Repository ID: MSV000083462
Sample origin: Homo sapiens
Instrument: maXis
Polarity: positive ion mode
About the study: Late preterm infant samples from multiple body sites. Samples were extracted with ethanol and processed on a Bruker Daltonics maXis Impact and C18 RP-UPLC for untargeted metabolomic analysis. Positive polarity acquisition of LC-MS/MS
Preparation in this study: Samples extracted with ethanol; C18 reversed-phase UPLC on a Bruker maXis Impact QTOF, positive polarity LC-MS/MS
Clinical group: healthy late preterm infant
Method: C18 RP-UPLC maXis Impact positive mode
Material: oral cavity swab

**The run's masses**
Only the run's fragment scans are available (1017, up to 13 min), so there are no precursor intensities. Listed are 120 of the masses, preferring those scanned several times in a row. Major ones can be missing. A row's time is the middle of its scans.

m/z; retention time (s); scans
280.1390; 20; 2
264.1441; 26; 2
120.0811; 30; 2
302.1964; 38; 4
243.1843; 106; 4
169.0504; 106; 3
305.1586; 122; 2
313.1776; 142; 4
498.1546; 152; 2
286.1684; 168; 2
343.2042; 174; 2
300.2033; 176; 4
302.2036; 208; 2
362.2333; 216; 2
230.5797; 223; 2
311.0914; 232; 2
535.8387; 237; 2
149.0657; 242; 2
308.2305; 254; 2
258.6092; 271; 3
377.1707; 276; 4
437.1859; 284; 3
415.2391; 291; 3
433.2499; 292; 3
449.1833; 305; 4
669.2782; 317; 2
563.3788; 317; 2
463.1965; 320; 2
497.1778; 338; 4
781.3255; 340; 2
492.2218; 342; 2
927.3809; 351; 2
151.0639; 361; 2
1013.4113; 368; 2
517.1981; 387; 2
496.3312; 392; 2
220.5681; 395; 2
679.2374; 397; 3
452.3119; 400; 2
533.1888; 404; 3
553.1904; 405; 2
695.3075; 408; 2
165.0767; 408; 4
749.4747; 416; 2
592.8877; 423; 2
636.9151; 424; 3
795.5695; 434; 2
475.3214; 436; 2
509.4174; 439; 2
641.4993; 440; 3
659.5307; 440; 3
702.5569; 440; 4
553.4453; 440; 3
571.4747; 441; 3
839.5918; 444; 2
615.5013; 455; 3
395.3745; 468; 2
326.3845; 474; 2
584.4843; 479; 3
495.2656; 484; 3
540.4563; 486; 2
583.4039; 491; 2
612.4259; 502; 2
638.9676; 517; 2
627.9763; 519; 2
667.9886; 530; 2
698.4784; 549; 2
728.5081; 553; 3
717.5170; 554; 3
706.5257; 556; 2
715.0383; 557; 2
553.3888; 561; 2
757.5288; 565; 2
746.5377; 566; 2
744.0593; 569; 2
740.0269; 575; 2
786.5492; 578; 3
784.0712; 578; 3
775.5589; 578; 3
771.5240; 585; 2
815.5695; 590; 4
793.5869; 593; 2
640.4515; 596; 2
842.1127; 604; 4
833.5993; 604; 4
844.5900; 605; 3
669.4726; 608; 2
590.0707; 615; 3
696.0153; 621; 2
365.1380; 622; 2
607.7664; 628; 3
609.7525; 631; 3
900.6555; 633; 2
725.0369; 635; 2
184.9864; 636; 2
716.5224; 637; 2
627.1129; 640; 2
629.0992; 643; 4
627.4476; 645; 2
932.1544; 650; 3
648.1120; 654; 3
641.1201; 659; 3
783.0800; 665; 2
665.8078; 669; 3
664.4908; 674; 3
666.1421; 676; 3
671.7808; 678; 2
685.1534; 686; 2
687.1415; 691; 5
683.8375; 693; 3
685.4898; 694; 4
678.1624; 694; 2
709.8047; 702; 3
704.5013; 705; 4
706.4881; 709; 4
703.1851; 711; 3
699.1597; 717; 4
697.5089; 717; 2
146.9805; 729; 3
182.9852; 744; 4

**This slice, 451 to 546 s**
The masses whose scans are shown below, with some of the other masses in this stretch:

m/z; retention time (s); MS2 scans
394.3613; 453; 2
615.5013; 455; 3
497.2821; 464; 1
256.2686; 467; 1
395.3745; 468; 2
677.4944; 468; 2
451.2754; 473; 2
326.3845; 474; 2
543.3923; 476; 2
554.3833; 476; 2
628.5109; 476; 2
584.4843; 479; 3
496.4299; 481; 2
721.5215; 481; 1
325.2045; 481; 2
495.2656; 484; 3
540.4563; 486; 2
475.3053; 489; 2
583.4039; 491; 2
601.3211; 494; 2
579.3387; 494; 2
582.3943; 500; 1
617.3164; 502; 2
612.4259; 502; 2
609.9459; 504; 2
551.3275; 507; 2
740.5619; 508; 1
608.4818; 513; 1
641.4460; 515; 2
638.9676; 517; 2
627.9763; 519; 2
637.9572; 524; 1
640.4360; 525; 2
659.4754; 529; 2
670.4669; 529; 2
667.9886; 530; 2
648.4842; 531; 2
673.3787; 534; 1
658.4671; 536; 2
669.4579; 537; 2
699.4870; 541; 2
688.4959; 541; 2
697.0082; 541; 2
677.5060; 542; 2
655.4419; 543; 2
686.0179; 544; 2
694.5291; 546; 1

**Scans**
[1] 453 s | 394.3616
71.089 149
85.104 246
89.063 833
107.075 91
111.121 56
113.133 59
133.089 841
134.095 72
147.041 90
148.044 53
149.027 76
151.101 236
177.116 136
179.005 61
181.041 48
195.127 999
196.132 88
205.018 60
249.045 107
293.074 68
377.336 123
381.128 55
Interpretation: Precursor loses NH3 to 377.336. By mass alone: 113.133 C8H17+.

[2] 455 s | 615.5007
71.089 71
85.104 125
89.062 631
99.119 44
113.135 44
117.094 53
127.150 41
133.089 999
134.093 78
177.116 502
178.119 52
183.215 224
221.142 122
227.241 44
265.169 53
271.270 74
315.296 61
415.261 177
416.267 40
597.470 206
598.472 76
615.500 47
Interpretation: Best ion formula, uncertain: C37H68NaO5+. The call may need more than this one scan. Much of the strong signal is not assigned to this ion.

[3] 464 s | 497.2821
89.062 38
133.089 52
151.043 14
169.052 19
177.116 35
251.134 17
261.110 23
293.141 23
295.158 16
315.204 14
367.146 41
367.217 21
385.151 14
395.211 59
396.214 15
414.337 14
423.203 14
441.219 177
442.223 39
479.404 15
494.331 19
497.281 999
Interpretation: Precursor loses C4H8 to 441.219. By mass alone: 89.062 C4H9O2+. Possible markers: 89.062 (polyethylene glycol unit).

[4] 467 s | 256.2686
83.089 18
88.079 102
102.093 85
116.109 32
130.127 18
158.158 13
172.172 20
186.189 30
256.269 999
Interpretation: By mass alone: 116.109 C6H14NO+, 102.093 C5H12NO+.

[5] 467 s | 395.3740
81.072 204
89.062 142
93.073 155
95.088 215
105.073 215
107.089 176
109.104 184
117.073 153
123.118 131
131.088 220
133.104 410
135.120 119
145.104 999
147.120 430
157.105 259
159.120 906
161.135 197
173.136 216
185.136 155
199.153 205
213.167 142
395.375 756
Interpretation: By mass alone: 123.118 C9H15+, 81.072 C6H9+.

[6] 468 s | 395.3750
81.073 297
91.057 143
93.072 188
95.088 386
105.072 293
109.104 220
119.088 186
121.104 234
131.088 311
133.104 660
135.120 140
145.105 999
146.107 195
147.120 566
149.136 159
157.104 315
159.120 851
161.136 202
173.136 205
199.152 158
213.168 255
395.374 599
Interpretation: By mass alone: 93.072 C7H9+.

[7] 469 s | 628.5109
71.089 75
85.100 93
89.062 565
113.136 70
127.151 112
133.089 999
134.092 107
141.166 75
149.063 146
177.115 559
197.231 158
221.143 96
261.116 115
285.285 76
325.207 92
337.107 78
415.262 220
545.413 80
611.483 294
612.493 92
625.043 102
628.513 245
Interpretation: Precursor loses NH3 to 611.483. By mass alone: 141.166 C10H21+, 89.062 C4H9O2+, 85.100 C6H13+. Possible markers: 89.062 (polyethylene glycol unit).

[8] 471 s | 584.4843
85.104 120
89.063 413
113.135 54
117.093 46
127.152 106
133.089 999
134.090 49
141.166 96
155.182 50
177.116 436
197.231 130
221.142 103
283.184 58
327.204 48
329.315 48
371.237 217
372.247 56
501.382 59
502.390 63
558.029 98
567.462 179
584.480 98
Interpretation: Precursor loses NH3 to 567.462. By mass alone: 141.166 C10H21+.

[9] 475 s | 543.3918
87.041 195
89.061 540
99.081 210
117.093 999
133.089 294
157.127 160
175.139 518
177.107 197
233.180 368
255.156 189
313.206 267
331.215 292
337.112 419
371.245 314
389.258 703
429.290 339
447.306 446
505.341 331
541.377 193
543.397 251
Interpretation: By mass alone: 117.093 C6H13O2+, 89.061 C4H9O2+. Possible markers: 89.061 (polyethylene glycol unit).

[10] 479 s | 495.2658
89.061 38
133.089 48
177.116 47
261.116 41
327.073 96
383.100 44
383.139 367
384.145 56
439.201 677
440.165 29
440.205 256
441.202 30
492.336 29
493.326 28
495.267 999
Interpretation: The ion is C30H40O4P+. Class: Organic phosphoric acids and derivatives. A better scan would help confirm this.
Peak assignments:
  383.139: C22H24O4P+
  439.201: C26H32O4P+ (C4H8 lost)
  495.267: precursor

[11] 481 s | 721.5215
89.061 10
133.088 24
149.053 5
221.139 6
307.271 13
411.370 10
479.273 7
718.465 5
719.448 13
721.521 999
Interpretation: Best ion formula, uncertain: C40H74NaO9+. This ion alone may not settle the call.

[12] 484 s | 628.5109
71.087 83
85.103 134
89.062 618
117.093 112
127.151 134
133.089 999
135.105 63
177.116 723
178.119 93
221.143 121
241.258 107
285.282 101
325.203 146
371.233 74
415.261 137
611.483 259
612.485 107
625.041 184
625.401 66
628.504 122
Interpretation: Precursor loses NH3 to 611.483. By mass alone: 85.103 C6H13+, 71.087 C5H11+.

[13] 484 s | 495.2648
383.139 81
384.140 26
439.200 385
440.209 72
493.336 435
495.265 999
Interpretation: Likely formula C30H39O4P ([M+H]+, ion C30H40O4P+). A better scan would help confirm this.
Peak assignments:
  383.139: C22H24O4P+
  439.200: C26H32O4P+ (C4H8 lost)
  495.265: precursor
Candidates for C30H39O4P [M+H]+, with the chance of each:
  0.33 tris(4-tert-butylphenyl) phosphate, CC(C)(C)c1ccc(OP(=O)(Oc2ccc(C(C)(C)C)cc2)Oc2ccc(C(C)(C)C)cc2)cc1
  0.10 tris[4-(2-methylpropyl)phenyl] phosphate, CC(C)Cc1ccc(OP(=O)(Oc2ccc(CC(C)C)cc2)Oc2ccc(CC(C)C)cc2)cc1
  0.57 none of these

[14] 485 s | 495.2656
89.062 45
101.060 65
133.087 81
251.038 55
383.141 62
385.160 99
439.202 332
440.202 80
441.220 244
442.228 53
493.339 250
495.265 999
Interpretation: Best ion formula, uncertain: C30H40O4P+. A better scan would help confirm this.
Peak assignments:
  383.141: C22H24O4P+
  385.160: C22H26O4P+
  439.202: C26H32O4P+ (C4H8 lost)
  441.220: C26H34O4P+ (C4H6 lost)
  495.265: precursor
Candidates for C30H39O4P [M+H]+, with the chance of each:
  0.25 tris(4-tert-butylphenyl) phosphate, CC(C)(C)c1ccc(OP(=O)(Oc2ccc(C(C)(C)C)cc2)Oc2ccc(C(C)(C)C)cc2)cc1
  0.09 tris[4-(2-methylpropyl)phenyl] phosphate, CC(C)Cc1ccc(OP(=O)(Oc2ccc(CC(C)C)cc2)Oc2ccc(CC(C)C)cc2)cc1
  0.04 Tris(tert-butylphenyl) phosphate, CC(C)(C)c1ccccc1OP(=O)(Oc1ccccc1C(C)(C)C)Oc1ccccc1C(C)(C)C
  0.62 none of these

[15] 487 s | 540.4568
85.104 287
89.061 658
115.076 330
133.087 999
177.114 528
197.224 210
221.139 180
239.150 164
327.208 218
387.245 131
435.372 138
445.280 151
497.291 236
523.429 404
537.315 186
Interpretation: Precursor loses NH3 to 523.429. By mass alone: 89.061 C4H9O2+. Possible markers: 89.061 (polyethylene glycol unit).

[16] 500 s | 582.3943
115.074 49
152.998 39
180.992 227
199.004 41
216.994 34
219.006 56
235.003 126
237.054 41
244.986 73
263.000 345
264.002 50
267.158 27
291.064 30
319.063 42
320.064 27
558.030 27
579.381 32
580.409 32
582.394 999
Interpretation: Formula candidates: C32H57NO6P+, score 0.19.

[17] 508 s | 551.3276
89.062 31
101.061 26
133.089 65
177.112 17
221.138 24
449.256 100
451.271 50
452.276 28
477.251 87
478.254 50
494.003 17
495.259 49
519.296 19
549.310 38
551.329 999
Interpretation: Likely formula C33H43FN2O4 ([M+H]+, ion C33H44FN2O4+). A better scan would help confirm this.
Peak assignments:
  101.061: C5H9O2+
  452.276: C32H35FN+
  551.329: precursor
Candidates for C33H43FN2O4 [M+H]+, with the chance of each:
  0.27 Cc1nc2c(cc(C3CCC(C)(C)CC3)n2C)c(-c2cc(F)c3c(c2C)CCCO3)c1C(OC(C)(C)C)C(=O)O
  0.73 none of these

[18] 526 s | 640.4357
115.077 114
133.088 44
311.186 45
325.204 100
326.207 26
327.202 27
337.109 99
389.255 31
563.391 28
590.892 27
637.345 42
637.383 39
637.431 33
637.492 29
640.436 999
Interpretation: Formula candidates: C35H63NO7P+, score 0.25.

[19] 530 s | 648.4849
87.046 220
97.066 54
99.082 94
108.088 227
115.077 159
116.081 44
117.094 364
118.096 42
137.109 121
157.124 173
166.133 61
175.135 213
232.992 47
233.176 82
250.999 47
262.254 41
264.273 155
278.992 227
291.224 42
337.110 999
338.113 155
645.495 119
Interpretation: By mass alone: 137.109 C8H13N2+, 87.046 C4H7O2+.

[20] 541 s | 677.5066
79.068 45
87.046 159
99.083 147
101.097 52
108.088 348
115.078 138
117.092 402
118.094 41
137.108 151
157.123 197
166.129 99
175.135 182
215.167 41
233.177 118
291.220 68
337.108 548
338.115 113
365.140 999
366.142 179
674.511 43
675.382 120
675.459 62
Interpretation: Best ion formula, uncertain: C37H70N2NaO7+. A better scan would help confirm this.

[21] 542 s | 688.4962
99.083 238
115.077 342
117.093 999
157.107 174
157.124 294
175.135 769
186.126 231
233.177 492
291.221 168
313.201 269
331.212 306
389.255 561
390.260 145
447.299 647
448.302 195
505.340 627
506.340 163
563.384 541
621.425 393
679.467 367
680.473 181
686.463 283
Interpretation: Best ion formula, uncertain: C37H70NO10+.
Peak assignments:
  115.077: C6H11O2+
  117.093: C6H13O2+
  157.124: C9H17O2+
  175.135: C9H19O3+
  233.177: C12H25O4+
  313.201: C17H29O5+
  331.212: C17H31O6+
  389.255: C20H37O7+
  447.299: C23H43O8+
  505.340: C26H49O9+
  506.340: C25H48NO9+
  563.384: C29H55O10+

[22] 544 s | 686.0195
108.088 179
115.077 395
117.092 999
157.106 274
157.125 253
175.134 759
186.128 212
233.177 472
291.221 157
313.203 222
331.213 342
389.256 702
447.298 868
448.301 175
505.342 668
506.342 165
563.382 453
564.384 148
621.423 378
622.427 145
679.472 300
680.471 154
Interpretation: By mass alone: 157.125 C9H17O2+.

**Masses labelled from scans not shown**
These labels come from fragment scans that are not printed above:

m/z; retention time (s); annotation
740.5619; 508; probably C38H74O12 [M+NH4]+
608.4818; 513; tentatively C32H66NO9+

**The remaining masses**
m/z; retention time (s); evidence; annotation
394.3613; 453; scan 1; unassigned
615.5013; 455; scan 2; tentatively C37H68NaO5+ (the spectrum may be mixed)
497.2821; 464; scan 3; unassigned
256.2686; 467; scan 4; unassigned
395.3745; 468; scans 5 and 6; unassigned
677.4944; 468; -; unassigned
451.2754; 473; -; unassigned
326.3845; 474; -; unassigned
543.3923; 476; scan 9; unassigned
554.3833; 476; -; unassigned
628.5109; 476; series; probably an ethoxylated polymer, one of a series 44.026 Da apart in neutral mass
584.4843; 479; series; probably an ethoxylated polymer, one of a series 44.026 Da apart in neutral mass
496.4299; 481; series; probably an ethoxylated polymer, one of a series 44.026 Da apart in neutral mass
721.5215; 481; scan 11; tentatively C40H74NaO9+
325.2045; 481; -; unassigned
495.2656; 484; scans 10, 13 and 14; probably C30H39O4P [M+H]+
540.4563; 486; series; probably an ethoxylated polymer, one of a series 44.026 Da apart in neutral mass
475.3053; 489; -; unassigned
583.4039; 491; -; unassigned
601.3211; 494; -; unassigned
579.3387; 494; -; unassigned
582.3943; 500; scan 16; unassigned
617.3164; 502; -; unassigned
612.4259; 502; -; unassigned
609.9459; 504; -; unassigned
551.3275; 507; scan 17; probably C33H43FN2O4 [M+H]+
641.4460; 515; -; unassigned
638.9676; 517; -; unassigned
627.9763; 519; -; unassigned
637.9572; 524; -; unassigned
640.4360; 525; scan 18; unassigned
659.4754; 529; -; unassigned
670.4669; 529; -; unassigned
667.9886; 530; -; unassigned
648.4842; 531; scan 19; unassigned
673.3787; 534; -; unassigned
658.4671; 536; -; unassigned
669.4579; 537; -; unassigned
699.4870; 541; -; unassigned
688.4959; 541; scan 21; tentatively C37H70NO10+
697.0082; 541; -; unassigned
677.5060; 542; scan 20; tentatively C37H70N2NaO7+
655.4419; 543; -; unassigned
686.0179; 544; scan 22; unassigned
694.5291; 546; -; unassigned